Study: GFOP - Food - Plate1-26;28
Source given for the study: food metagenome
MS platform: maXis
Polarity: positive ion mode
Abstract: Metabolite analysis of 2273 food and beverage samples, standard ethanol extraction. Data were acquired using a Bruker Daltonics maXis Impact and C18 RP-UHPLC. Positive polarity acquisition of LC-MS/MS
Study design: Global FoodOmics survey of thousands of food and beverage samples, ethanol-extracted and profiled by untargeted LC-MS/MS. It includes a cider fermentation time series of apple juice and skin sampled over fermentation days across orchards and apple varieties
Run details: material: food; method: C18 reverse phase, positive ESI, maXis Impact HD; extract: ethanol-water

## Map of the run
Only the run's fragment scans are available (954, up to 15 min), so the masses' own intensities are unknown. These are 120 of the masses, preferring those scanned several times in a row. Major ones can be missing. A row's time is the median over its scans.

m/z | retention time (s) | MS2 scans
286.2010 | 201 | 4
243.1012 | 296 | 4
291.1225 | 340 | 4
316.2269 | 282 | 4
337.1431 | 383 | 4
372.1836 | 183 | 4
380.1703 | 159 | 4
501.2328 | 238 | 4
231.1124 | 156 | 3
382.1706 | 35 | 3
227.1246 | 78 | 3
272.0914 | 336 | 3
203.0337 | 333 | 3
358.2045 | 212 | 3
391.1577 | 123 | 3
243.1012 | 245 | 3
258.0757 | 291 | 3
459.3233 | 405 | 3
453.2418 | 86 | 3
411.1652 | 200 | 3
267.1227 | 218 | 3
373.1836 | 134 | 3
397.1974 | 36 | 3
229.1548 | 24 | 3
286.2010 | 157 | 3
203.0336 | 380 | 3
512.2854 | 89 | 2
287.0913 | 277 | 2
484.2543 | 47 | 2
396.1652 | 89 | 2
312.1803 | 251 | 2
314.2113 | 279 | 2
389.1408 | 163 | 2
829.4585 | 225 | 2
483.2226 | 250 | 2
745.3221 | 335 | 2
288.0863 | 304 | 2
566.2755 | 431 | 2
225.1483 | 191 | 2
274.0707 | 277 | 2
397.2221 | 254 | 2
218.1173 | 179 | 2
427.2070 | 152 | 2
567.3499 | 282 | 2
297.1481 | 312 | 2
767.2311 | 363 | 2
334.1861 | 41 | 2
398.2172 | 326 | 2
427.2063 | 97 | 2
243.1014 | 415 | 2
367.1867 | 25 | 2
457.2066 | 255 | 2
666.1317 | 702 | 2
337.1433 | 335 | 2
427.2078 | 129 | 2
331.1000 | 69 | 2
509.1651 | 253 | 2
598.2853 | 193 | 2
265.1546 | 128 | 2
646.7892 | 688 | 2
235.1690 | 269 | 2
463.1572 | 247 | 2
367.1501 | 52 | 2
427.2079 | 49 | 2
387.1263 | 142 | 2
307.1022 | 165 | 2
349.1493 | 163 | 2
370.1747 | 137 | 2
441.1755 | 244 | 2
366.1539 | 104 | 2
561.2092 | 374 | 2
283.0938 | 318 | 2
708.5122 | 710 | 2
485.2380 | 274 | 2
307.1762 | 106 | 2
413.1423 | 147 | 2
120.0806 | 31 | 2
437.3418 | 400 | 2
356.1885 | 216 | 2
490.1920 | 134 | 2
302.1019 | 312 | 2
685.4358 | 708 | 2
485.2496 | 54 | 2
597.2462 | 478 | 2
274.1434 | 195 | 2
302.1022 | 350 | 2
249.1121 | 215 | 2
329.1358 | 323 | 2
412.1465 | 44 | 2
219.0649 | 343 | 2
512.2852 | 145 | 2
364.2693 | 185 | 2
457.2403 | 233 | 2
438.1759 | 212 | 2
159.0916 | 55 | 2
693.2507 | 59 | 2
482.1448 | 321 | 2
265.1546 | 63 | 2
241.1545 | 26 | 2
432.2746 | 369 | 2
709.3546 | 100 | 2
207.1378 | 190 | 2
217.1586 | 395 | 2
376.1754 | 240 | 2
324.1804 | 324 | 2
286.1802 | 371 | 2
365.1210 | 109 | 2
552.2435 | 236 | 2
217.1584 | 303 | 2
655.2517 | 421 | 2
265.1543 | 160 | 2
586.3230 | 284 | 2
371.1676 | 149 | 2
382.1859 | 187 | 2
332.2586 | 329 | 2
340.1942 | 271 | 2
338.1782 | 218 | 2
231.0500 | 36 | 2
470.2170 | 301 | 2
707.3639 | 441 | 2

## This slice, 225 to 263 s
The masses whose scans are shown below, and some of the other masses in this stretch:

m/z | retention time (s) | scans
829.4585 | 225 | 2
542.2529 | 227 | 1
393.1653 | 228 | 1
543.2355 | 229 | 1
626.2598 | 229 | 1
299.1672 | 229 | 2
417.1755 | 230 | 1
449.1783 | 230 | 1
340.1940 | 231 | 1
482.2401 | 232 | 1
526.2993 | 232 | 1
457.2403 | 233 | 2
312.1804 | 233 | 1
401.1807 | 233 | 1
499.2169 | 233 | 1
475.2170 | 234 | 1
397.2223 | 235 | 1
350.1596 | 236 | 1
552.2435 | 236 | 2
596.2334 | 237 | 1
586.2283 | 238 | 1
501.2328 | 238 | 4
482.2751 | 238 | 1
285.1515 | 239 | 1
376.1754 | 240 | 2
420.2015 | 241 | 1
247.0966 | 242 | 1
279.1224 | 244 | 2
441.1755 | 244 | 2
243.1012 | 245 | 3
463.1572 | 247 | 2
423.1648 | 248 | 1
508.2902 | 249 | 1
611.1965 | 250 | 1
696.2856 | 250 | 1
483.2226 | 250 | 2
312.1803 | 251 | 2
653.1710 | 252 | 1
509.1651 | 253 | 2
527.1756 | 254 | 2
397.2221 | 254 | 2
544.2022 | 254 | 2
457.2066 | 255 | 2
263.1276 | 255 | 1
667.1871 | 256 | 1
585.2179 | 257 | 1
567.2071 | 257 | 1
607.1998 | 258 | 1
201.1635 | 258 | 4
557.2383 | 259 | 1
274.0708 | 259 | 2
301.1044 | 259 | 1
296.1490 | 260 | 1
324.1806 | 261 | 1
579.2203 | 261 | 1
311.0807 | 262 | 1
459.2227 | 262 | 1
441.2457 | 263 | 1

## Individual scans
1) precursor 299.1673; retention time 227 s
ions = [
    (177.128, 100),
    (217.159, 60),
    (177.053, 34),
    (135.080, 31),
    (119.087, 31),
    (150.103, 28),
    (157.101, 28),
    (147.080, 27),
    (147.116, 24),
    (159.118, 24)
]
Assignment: C16H27O3S+; most likely C16H26O3S as [M+H]+. No structure assigned.
Fragment ions:
- 135.080 C9H11O+
- 147.080 C10H11O+
- 147.116 C11H15+
- 150.103 C10H14O+•
- 157.101 C12H13+
- 177.128 C12H17O+
- 217.159 C15H21O+

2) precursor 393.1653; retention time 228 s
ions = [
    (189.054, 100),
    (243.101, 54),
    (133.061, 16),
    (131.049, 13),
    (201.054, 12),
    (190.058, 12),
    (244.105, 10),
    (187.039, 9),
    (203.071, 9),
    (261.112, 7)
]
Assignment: Ranked ion formulas (unconfirmed): C19H25N2O7+ 0.70. The first would be C19H24N2O7 as [M+H]+. Assuming C19H25N2O7+: assigned product ions: 261.112 C15H17O4+, 243.101 C15H15O3+, 203.071 C12H11O3+, 201.054 C12H9O3+, 189.054 C11H9O3+, 187.039 C11H7O3+, 133.061 C4H9N2O3+, 131.049 C9H7O+. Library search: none.

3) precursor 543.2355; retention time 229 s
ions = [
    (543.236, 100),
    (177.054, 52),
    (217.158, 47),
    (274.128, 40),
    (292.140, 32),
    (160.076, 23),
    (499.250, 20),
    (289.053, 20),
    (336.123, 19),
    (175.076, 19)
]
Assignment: No confident formula. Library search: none.

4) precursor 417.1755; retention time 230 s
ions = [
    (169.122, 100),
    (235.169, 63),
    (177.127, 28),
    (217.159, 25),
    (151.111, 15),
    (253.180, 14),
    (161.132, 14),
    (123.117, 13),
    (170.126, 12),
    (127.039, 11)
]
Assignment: Precursor ion composition C19H29O10+; no structure assigned.
Fragment ions:
- 123.117 C9H15+
- 127.039 C6H7O3+
- 151.111 C10H15O+
- 161.132 C12H17+
- 169.122 C10H17O2+
- 177.127 C12H17O+
- 217.159 C15H21O+
- 235.169 C15H23O2+
- 253.180 C15H25O3+

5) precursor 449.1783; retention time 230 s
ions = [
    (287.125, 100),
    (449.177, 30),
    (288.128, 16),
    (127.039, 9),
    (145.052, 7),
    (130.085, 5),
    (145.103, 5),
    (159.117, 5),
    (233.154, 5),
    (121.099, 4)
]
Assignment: Neutral losses: C6H10O5 to 287.125. Fragments with one fitting formula: 159.117 C12H15+, 127.039 C6H7O3+. No confident formula. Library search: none.

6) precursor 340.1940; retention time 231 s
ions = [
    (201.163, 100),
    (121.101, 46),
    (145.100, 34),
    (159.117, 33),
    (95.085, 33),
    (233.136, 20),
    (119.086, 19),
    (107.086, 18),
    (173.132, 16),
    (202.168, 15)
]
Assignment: The ion is C18H30NO3S+.
Fragment ions:
- 95.085 C7H11+
- 107.086 C8H11+
- 119.086 C9H11+
- 121.101 C9H13+
- 159.117 C12H15+
- 173.132 C13H17+
- 201.163 C15H21+
- 233.136 C15H21S+

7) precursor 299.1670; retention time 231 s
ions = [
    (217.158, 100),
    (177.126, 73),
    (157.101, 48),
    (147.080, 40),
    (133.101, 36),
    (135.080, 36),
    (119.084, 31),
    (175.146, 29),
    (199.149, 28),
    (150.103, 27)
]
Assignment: C16H27O3S+; most likely C16H26O3S as [M+H]+. No structure assigned.
Fragment ions:
- 119.084 C9H11+
- 133.101 C10H13+
- 135.080 C9H11O+
- 147.080 C10H11O+
- 150.103 C10H14O+•
- 157.101 C12H13+
- 177.126 C12H17O+
- 199.149 C15H19+
- 217.158 C15H21O+

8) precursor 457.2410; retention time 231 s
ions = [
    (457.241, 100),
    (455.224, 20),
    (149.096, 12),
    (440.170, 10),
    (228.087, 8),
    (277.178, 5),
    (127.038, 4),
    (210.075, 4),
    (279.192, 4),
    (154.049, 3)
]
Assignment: Neutral losses: C6H12O6 to 277.178. Fragments with one fitting formula: 149.096 C10H13O+. No confident formula. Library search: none.

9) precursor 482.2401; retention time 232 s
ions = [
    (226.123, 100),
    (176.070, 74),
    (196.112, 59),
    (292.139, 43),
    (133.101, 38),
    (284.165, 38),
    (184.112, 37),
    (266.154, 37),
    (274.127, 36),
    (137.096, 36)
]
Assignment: Fragments with one fitting formula: 137.096 C9H13O+, 133.101 C10H13+. No confident formula. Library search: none.

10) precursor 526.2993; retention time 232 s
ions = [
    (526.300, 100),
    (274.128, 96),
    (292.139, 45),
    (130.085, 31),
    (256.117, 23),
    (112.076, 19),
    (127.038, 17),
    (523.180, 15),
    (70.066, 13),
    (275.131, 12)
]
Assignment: Ranked ion formulas (unconfirmed): C27H44NO9+ 0.71. Assuming C27H44NO9+: fragments: 292.139 C12H22NO7+, 274.128 C12H20NO6+, 256.117 C12H18NO5+, 130.085 C6H12NO2+, 127.038 C6H7O3+, 112.076 C6H10NO+, 70.066 C4H8N+. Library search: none.

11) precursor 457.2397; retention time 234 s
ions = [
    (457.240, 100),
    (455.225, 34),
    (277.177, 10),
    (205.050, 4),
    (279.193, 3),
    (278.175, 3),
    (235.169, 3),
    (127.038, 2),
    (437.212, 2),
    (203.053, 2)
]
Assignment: Neutral losses: C6H12O6 to 277.177. No confident formula. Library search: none.

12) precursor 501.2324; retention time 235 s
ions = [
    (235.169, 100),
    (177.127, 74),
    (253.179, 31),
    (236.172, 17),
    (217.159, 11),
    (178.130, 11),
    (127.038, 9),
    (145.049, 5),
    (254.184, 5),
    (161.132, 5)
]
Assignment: C24H37O11+; most likely C24H36O11 as [M+H]+. No structure assigned.
Fragment ions:
- 127.038 C6H7O3+
- 145.049 C6H9O4+
- 161.132 C12H17+
- 177.127 C12H17O+
- 217.159 C15H21O+
- 235.169 C15H23O2+
- 253.179 C15H25O3+

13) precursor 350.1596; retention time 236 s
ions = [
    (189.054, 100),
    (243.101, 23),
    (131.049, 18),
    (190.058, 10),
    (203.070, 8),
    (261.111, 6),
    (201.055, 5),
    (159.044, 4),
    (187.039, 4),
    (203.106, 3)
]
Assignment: The ion is C18H24NO6+.
Fragment ions:
- 131.049 C9H7O+
- 159.044 C10H7O2+
- 189.054 C11H9O3+
- 201.055 C12H9O3+
- 203.070 C12H11O3+
- 243.101 C15H15O3+
- 261.111 C15H17O4+ (loss of C3H7NO2)

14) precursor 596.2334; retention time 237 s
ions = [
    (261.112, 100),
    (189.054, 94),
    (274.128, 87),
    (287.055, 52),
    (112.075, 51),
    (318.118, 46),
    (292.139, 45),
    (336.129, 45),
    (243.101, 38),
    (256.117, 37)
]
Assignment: C28H38NO13+; most likely C28H37NO13 as [M+H]+. No structure assigned.
Fragment ions:
- 112.075 C6H10NO+
- 189.054 C11H9O3+
- 243.101 C15H15O3+
- 256.117 C12H18NO5+
- 261.112 C15H17O4+
- 274.128 C12H20NO6+
- 287.055 C15H11O6+
- 292.139 C12H22NO7+
- 318.118 C13H20NO8+
- 336.129 C13H22NO9+

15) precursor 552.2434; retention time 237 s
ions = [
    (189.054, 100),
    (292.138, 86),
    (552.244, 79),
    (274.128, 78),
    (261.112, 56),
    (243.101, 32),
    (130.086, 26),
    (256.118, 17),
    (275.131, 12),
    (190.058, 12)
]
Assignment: Tentative composition C27H38NO11+.
Fragment ions:
- 130.086 C6H12NO2+
- 189.054 C11H9O3+
- 243.101 C15H15O3+
- 256.118 C12H18NO5+
- 261.112 C15H17O4+
- 274.128 C12H20NO6+
- 292.138 C12H22NO7+
- 552.244 C27H38NO11+ precursor

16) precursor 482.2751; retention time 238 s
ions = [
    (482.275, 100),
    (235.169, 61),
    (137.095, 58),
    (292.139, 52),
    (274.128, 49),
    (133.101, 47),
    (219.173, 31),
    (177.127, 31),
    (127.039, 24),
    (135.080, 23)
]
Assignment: Fragments with one fitting formula: 133.101 C10H13+, 127.039 C6H7O3+. No confident formula. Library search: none.

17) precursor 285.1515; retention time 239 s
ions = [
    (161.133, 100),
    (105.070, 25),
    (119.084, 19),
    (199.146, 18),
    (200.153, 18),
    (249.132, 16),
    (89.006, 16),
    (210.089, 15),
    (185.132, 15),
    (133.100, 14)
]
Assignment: Tentative composition C15H25O3S+.
Candidates for C15H24O3S [M+H]+, with the chance of each:
- 37% 2,4,6-tri(propan-2-yl)benzenesulfonic acid, CC(C)c1cc(C(C)C)c(S(=O)(=O)O)c(C(C)C)c1
- 63% none of these
Fragment ions:
- 89.006 C3H5OS+
- 105.070 C8H9+
- 119.084 C9H11+
- 161.133 C12H17+
- 185.132 C14H17+

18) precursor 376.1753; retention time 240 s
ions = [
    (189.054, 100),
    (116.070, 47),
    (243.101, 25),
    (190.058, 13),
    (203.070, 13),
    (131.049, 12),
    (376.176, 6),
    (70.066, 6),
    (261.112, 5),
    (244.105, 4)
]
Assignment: C20H26NO6+; most likely C20H25NO6 as [M+H]+. No structure assigned. Likely class: Coumarins and derivatives.
Fragment ions:
- 70.066 C4H8N+
- 116.070 C5H10NO2+
- 131.049 C9H7O+
- 189.054 C11H9O3+
- 203.070 C12H11O3+
- 243.101 C15H15O3+
- 261.112 C15H17O4+
- 376.176 C20H26NO6+ precursor

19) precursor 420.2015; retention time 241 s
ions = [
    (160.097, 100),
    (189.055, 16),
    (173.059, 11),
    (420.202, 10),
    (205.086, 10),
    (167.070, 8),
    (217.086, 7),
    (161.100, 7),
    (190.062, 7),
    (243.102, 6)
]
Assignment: Tentative composition C22H30NO7+.
Fragment ions:
- 160.097 C7H14NO3+
- 167.070 C9H11O3+
- 173.059 C11H9O2+
- 189.055 C11H9O3+
- 205.086 C12H13O3+
- 217.086 C13H13O3+
- 420.202 C22H30NO7+ precursor

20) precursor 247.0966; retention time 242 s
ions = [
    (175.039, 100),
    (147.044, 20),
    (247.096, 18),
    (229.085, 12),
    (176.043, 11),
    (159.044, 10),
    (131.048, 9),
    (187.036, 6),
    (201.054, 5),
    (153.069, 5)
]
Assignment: Level 3: C14H14O4 | [M+H]+ | columbianetin or isomer | CC(C)(O)C1Cc2c(ccc3ccc(=O)oc23)O1. Compound class: Coumarins and derivatives.
Fragment ions:
- 147.044 C9H7O2+
- 159.044 C10H7O2+ (loss of C4H8O2)
- 175.039 C10H7O3+ (loss of C4H8O)
- 201.054 C12H9O3+ (loss of C2H6O)
- 229.085 C14H13O3+ (loss of H2O)
- 247.096 C14H15O4+ precursor

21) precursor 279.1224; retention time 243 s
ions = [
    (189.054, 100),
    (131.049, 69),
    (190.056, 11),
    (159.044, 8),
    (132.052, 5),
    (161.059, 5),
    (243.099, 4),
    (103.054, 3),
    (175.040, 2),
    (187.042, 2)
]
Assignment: [M+H]+, C15H18O5, COc1ccc2ccc(=O)oc2c1CC(O)C(C)(C)O, Meranzin [level 2]. (Phenylpropanoids and polyketides / Coumarins and derivatives).
Fragment ions:
- 131.049 C9H7O+
- 159.044 C10H7O2+
- 161.059 C10H9O2+
- 189.054 C11H9O3+ (piece *Cc1c(OC)ccc2ccc(=O)oc12)

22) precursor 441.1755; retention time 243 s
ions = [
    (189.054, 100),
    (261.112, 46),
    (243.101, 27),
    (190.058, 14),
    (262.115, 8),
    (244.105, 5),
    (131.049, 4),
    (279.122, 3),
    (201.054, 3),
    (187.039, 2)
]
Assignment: C21H29O10+; most likely C21H28O10 as [M+H]+. No structure assigned.
Candidates for C21H28O10 [M+H]+, with the chance of each:
- 33% COc1ccc2ccc(=O)oc2c1CC(O)C(C)(C)OC1OC(CO)C(O)C(O)C1O
- 67% none of these
Fragment ions:
- 189.054 C11H9O3+
- 243.101 C15H15O3+
- 261.112 C15H17O4+

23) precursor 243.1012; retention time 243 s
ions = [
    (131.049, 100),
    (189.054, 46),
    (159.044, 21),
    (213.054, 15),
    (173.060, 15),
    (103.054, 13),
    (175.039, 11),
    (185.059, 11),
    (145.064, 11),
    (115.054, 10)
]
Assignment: The ion is C15H15O3+. Likely class: Coumarins and derivatives.
Fragment ions:
- 103.054 C8H7+
- 115.054 C9H7+
- 131.049 C9H7O+
- 145.064 C10H9O+ (loss of C5H6O2)
- 159.044 C10H7O2+ (loss of C5H8O)
- 173.060 C11H9O2+ (loss of C4H6O)
- 175.039 C10H7O3+ (loss of C5H8)
- 185.059 C12H9O2+ (loss of C3H6O)
- 189.054 C11H9O3+ (loss of C4H6)
- 213.054 C13H9O3+ (loss of C2H6)

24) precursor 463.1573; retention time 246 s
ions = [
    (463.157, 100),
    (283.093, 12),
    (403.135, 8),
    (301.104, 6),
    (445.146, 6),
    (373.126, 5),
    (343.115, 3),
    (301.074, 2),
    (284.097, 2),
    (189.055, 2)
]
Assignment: Elutes with scan 22, and the two masses fit one molecule, C21H28O10, as [M+H]+ there and [M+Na]+ here. The ion is then C21H28NaO10+.
Fragment ions:
- 189.055 C11H9O3+
- 283.093 C15H16NaO4+
- 301.104 C15H18NaO5+
- 343.115 C17H20NaO6+
- 373.126 C18H22NaO7+ (loss of C3H6O3)
- 403.135 C19H24NaO8+ (loss of C2H4O2)
- 445.146 C21H26NaO9+ (loss of H2O)
- 463.157 C21H28NaO10+ precursor

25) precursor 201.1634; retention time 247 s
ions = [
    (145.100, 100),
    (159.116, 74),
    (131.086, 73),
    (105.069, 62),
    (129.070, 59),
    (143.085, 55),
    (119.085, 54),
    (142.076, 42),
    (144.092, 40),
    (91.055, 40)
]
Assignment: The ion is C15H21+.
Fragment ions:
- 91.055 C7H7+
- 105.069 C8H9+ (loss of C7H12)
- 119.085 C9H11+ (loss of C6H10)
- 129.070 C10H9+ (loss of C5H12)
- 131.086 C10H11+ (loss of C5H10)
- 143.085 C11H11+ (loss of C4H10)
- 145.100 C11H13+ (loss of C4H8)
- 159.116 C12H15+ (loss of C3H6)

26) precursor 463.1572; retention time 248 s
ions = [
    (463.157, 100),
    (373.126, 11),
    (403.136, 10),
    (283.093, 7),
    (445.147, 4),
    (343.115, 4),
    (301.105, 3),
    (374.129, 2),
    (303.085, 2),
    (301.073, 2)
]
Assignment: Appears at about the same time as scan 22, and together they fit one molecule, C21H28O10, as [M+H]+ there and [M+Na]+ here. The ion is then C21H28NaO10+.
Fragment ions:
- 283.093 C15H16NaO4+
- 301.105 C15H18NaO5+
- 303.085 C16H15O6+
- 343.115 C17H20NaO6+
- 403.136 C19H24NaO8+ (loss of C2H4O2)
- 445.147 C21H26NaO9+ (loss of H2O)
- 463.157 C21H28NaO10+ precursor

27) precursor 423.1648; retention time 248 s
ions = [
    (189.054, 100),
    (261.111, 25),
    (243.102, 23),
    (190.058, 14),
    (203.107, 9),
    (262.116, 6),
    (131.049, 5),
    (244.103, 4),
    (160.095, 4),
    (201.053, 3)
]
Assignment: Elutes with scan 22, and the two masses fit one molecule, C21H28O10, as [M+H]+ there and [M+H-H2O]+ here. That would make the ion C21H27O9+.
Fragment ions:
- 131.049 C9H7O+
- 189.054 C11H9O3+
- 201.053 C12H9O3+
- 243.102 C15H15O3+
- 261.111 C15H17O4+

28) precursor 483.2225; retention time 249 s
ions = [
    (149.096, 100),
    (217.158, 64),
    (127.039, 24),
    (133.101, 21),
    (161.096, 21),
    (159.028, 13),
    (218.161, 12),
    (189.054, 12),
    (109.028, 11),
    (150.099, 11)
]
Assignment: The ion is C24H35O10+.
Fragment ions:
- 109.028 C6H5O2+
- 127.039 C6H7O3+
- 133.101 C10H13+
- 149.096 C10H13O+
- 159.028 C6H7O5+
- 161.096 C11H13O+
- 189.054 C11H9O3+
- 217.158 C15H21O+

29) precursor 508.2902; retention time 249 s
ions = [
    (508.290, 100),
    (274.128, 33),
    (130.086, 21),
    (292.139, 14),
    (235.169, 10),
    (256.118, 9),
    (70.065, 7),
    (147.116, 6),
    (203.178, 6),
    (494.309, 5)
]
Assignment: Ranked ion formulas (unconfirmed): C27H42NO8+ 0.80. Assuming C27H42NO8+: fragment formulas: 292.139 C12H22NO7+, 274.128 C12H20NO6+, 256.118 C12H18NO5+, 235.169 C15H23O2+, 203.178 C15H23+, 147.116 C11H15+. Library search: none.

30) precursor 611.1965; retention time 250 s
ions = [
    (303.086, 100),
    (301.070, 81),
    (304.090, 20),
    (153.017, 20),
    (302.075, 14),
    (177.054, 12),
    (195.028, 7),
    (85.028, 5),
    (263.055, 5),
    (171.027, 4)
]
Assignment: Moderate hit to Hesperidin, c1c(C2CC(=O)c3c(O)cc(OC4OC(COC5OC(C)C(O)C(O)C5O)C(O)C(O)C4O)cc3O2)ccc(OC)c1O; C28H34O15 as [M+H]+. The formula is firmer than the structure. Alternative with the same formula: Neohesperidin (COc1ccc(C2CC(=O)c3c(O)cc(OC4OC(CO)C(O)C(O)C4OC4OC(C)C(O)C(O)C4O)cc3O2)cc1O). Compound class: Phenylpropanoids and polyketides / Flavonoids.
Fragment ions:
- 85.028 C4H5O2+
- 153.017 C7H5O4+
- 177.054 C10H9O3+
- 195.028 C9H7O5+
- 263.055 C13H11O6+
- 301.070 C16H13O6+
- 303.086 C16H15O6+

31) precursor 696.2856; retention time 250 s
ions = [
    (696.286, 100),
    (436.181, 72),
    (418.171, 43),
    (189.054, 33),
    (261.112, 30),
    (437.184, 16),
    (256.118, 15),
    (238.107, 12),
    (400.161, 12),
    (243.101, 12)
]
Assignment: C33H46NO15+; most likely C33H45NO15 as [M+H]+. No structure assigned.
Fragment ions:
- 189.054 C11H9O3+
- 238.107 C12H16NO4+
- 243.101 C15H15O3+
- 256.118 C12H18NO5+
- 261.112 C15H17O4+
- 400.161 C18H26NO9+
- 418.171 C18H28NO10+
- 436.181 C18H30NO11+
- 696.286 C33H46NO15+ precursor

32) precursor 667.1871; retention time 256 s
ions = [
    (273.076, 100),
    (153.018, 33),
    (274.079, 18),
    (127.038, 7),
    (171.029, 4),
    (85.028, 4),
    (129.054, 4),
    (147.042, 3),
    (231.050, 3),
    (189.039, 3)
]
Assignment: [M+H]+ of C30H34O17; probably 6''-O-Malonylnaringin, CC1OC(OC2C(Oc3cc(O)c4c(c3)OC(c3ccc(O)cc3)CC4=O)OC(COC(=O)CC(=O)O)C(O)C2O)C(O)C(O)C1O or a near isomer. Likely class: Flavonoids.
Fragment ions:
- 127.038 C6H7O3+
- 153.018 C7H5O4+
- 171.029 C7H7O5+
- 273.076 C15H13O5+

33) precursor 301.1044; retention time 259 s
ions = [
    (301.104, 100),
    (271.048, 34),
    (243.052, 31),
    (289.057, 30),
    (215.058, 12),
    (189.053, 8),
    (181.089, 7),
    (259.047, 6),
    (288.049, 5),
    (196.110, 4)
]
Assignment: The ion is C15H18NaO5+. This ion alone may not settle the call. Much of the strong signal is not assigned to this ion.

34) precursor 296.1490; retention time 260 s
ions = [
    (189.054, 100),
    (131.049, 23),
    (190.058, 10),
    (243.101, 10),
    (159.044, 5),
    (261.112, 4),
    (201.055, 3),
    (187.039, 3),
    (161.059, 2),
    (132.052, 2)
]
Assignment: C15H22NO5+; most likely C15H18O5 as [M+NH4]+. No structure assigned. Much of the strong signal is not assigned to this ion.

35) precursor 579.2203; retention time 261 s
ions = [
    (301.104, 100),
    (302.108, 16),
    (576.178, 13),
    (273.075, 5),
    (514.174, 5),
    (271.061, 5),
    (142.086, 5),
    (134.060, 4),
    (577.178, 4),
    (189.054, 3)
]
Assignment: Comes out with scan 34, and together they fit one molecule, C15H18O5, as [M+NH4]+ there and [2M+Na]+ here. That would make the ion C30H36NaO10+.
Fragment ions:
- 271.061 C15H11O5+
- 273.075 C15H13O5+
- 301.104 C15H18NaO5+

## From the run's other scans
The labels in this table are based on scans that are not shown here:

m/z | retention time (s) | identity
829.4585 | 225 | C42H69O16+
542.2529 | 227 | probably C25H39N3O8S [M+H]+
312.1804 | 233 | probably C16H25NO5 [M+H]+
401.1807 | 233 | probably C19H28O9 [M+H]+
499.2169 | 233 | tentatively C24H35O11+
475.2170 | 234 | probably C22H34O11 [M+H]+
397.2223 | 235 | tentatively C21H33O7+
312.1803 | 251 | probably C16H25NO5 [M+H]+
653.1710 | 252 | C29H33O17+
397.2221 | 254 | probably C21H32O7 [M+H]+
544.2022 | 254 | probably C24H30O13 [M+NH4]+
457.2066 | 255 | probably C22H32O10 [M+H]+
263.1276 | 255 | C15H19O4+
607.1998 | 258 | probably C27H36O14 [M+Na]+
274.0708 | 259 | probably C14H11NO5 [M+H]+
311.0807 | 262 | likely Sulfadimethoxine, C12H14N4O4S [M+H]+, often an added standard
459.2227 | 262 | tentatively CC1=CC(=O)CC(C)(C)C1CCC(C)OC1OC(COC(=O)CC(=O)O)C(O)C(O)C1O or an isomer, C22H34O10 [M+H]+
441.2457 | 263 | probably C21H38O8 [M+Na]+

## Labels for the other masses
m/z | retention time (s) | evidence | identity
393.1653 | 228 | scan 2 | unknown
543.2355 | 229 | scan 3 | unknown
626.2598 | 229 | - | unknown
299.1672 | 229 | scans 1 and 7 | probably C16H26O3S [M+H]+
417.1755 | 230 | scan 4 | C19H29O10+
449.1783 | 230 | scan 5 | unknown
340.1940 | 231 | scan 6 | C18H30NO3S+
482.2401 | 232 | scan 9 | unknown
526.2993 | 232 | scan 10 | unknown
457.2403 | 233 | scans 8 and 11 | unknown
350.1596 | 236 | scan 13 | C18H24NO6+
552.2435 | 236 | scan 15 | tentatively C27H38NO11+
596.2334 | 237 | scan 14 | probably C28H37NO13 [M+H]+
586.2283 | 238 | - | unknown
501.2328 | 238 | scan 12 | probably C24H36O11 [M+H]+
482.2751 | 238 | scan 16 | unknown
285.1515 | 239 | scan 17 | tentatively C15H25O3S+
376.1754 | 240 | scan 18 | probably C20H25NO6 [M+H]+
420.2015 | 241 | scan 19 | tentatively C22H30NO7+
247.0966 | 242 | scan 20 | tentatively columbianetin or an isomer, C14H14O4 [M+H]+
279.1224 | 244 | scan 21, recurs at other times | putatively Meranzin, C15H18O5 [M+H]+ (perhaps background, or a peak's tail)
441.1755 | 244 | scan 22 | probably C21H28O10 [M+H]+
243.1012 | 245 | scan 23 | C15H15O3+
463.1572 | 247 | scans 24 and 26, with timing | probably [M+Na]+ of the molecule that gives 441.1755 (C21H28O10)
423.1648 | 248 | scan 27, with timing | probably [M+H-H2O]+ of the molecule that gives 441.1755 (C21H28O10)
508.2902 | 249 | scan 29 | unknown
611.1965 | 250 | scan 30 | tentatively Hesperidin or an isomer, C28H34O15 [M+H]+
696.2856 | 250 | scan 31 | probably C33H45NO15 [M+H]+
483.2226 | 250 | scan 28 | C24H35O10+
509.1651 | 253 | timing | probably [M+H-H2O]+ of the molecule that gives 544.2022 (C24H30O13)
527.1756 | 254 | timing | probably [M+H]+ of the molecule that gives 544.2022 (C24H30O13)
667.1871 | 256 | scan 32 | likely 6''-O-Malonylnaringin or an isomer, C30H34O17 [M+H]+
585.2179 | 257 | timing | probably [M+H]+ of the molecule that gives 607.1998 (C27H36O14)
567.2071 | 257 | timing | probably [M+H-H2O]+ of the molecule that gives 607.1998 (C27H36O14)
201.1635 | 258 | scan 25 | C15H21+
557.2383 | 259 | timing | probably [2M+H]+ of the molecule that gives 296.1490 (C15H18O5)
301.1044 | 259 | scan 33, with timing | probably [M+Na]+ of the molecule that gives 296.1490 (C15H18O5)
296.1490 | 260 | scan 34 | probably C15H18O5 [M+NH4]+ (the spectrum may be mixed)
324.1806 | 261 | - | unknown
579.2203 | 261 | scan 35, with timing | probably [2M+Na]+ of the molecule that gives 296.1490 (C15H18O5)

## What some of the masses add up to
- At 244 s, 3 masses probably come from one molecule, C21H28O10: 441.1755 [M+H]+, 463.1572 [M+Na]+ and 423.1648 [M+H-H2O]+.
- At 254 s, 3 masses probably come from one molecule, C24H30O13: 544.2022 [M+NH4]+, 527.1756 [M+H]+ and 509.1651 [M+H-H2O]+.
- At 258 s, 3 masses probably come from one molecule, C27H36O14: 607.1998 [M+Na]+, 585.2179 [M+H]+ and 567.2071 [M+H-H2O]+.
- At 260 s, 4 masses probably come from one molecule, C15H18O5: 296.1490 [M+NH4]+, 301.1044 [M+Na]+, 557.2383 [2M+H]+ and 579.2203 [2M+Na]+.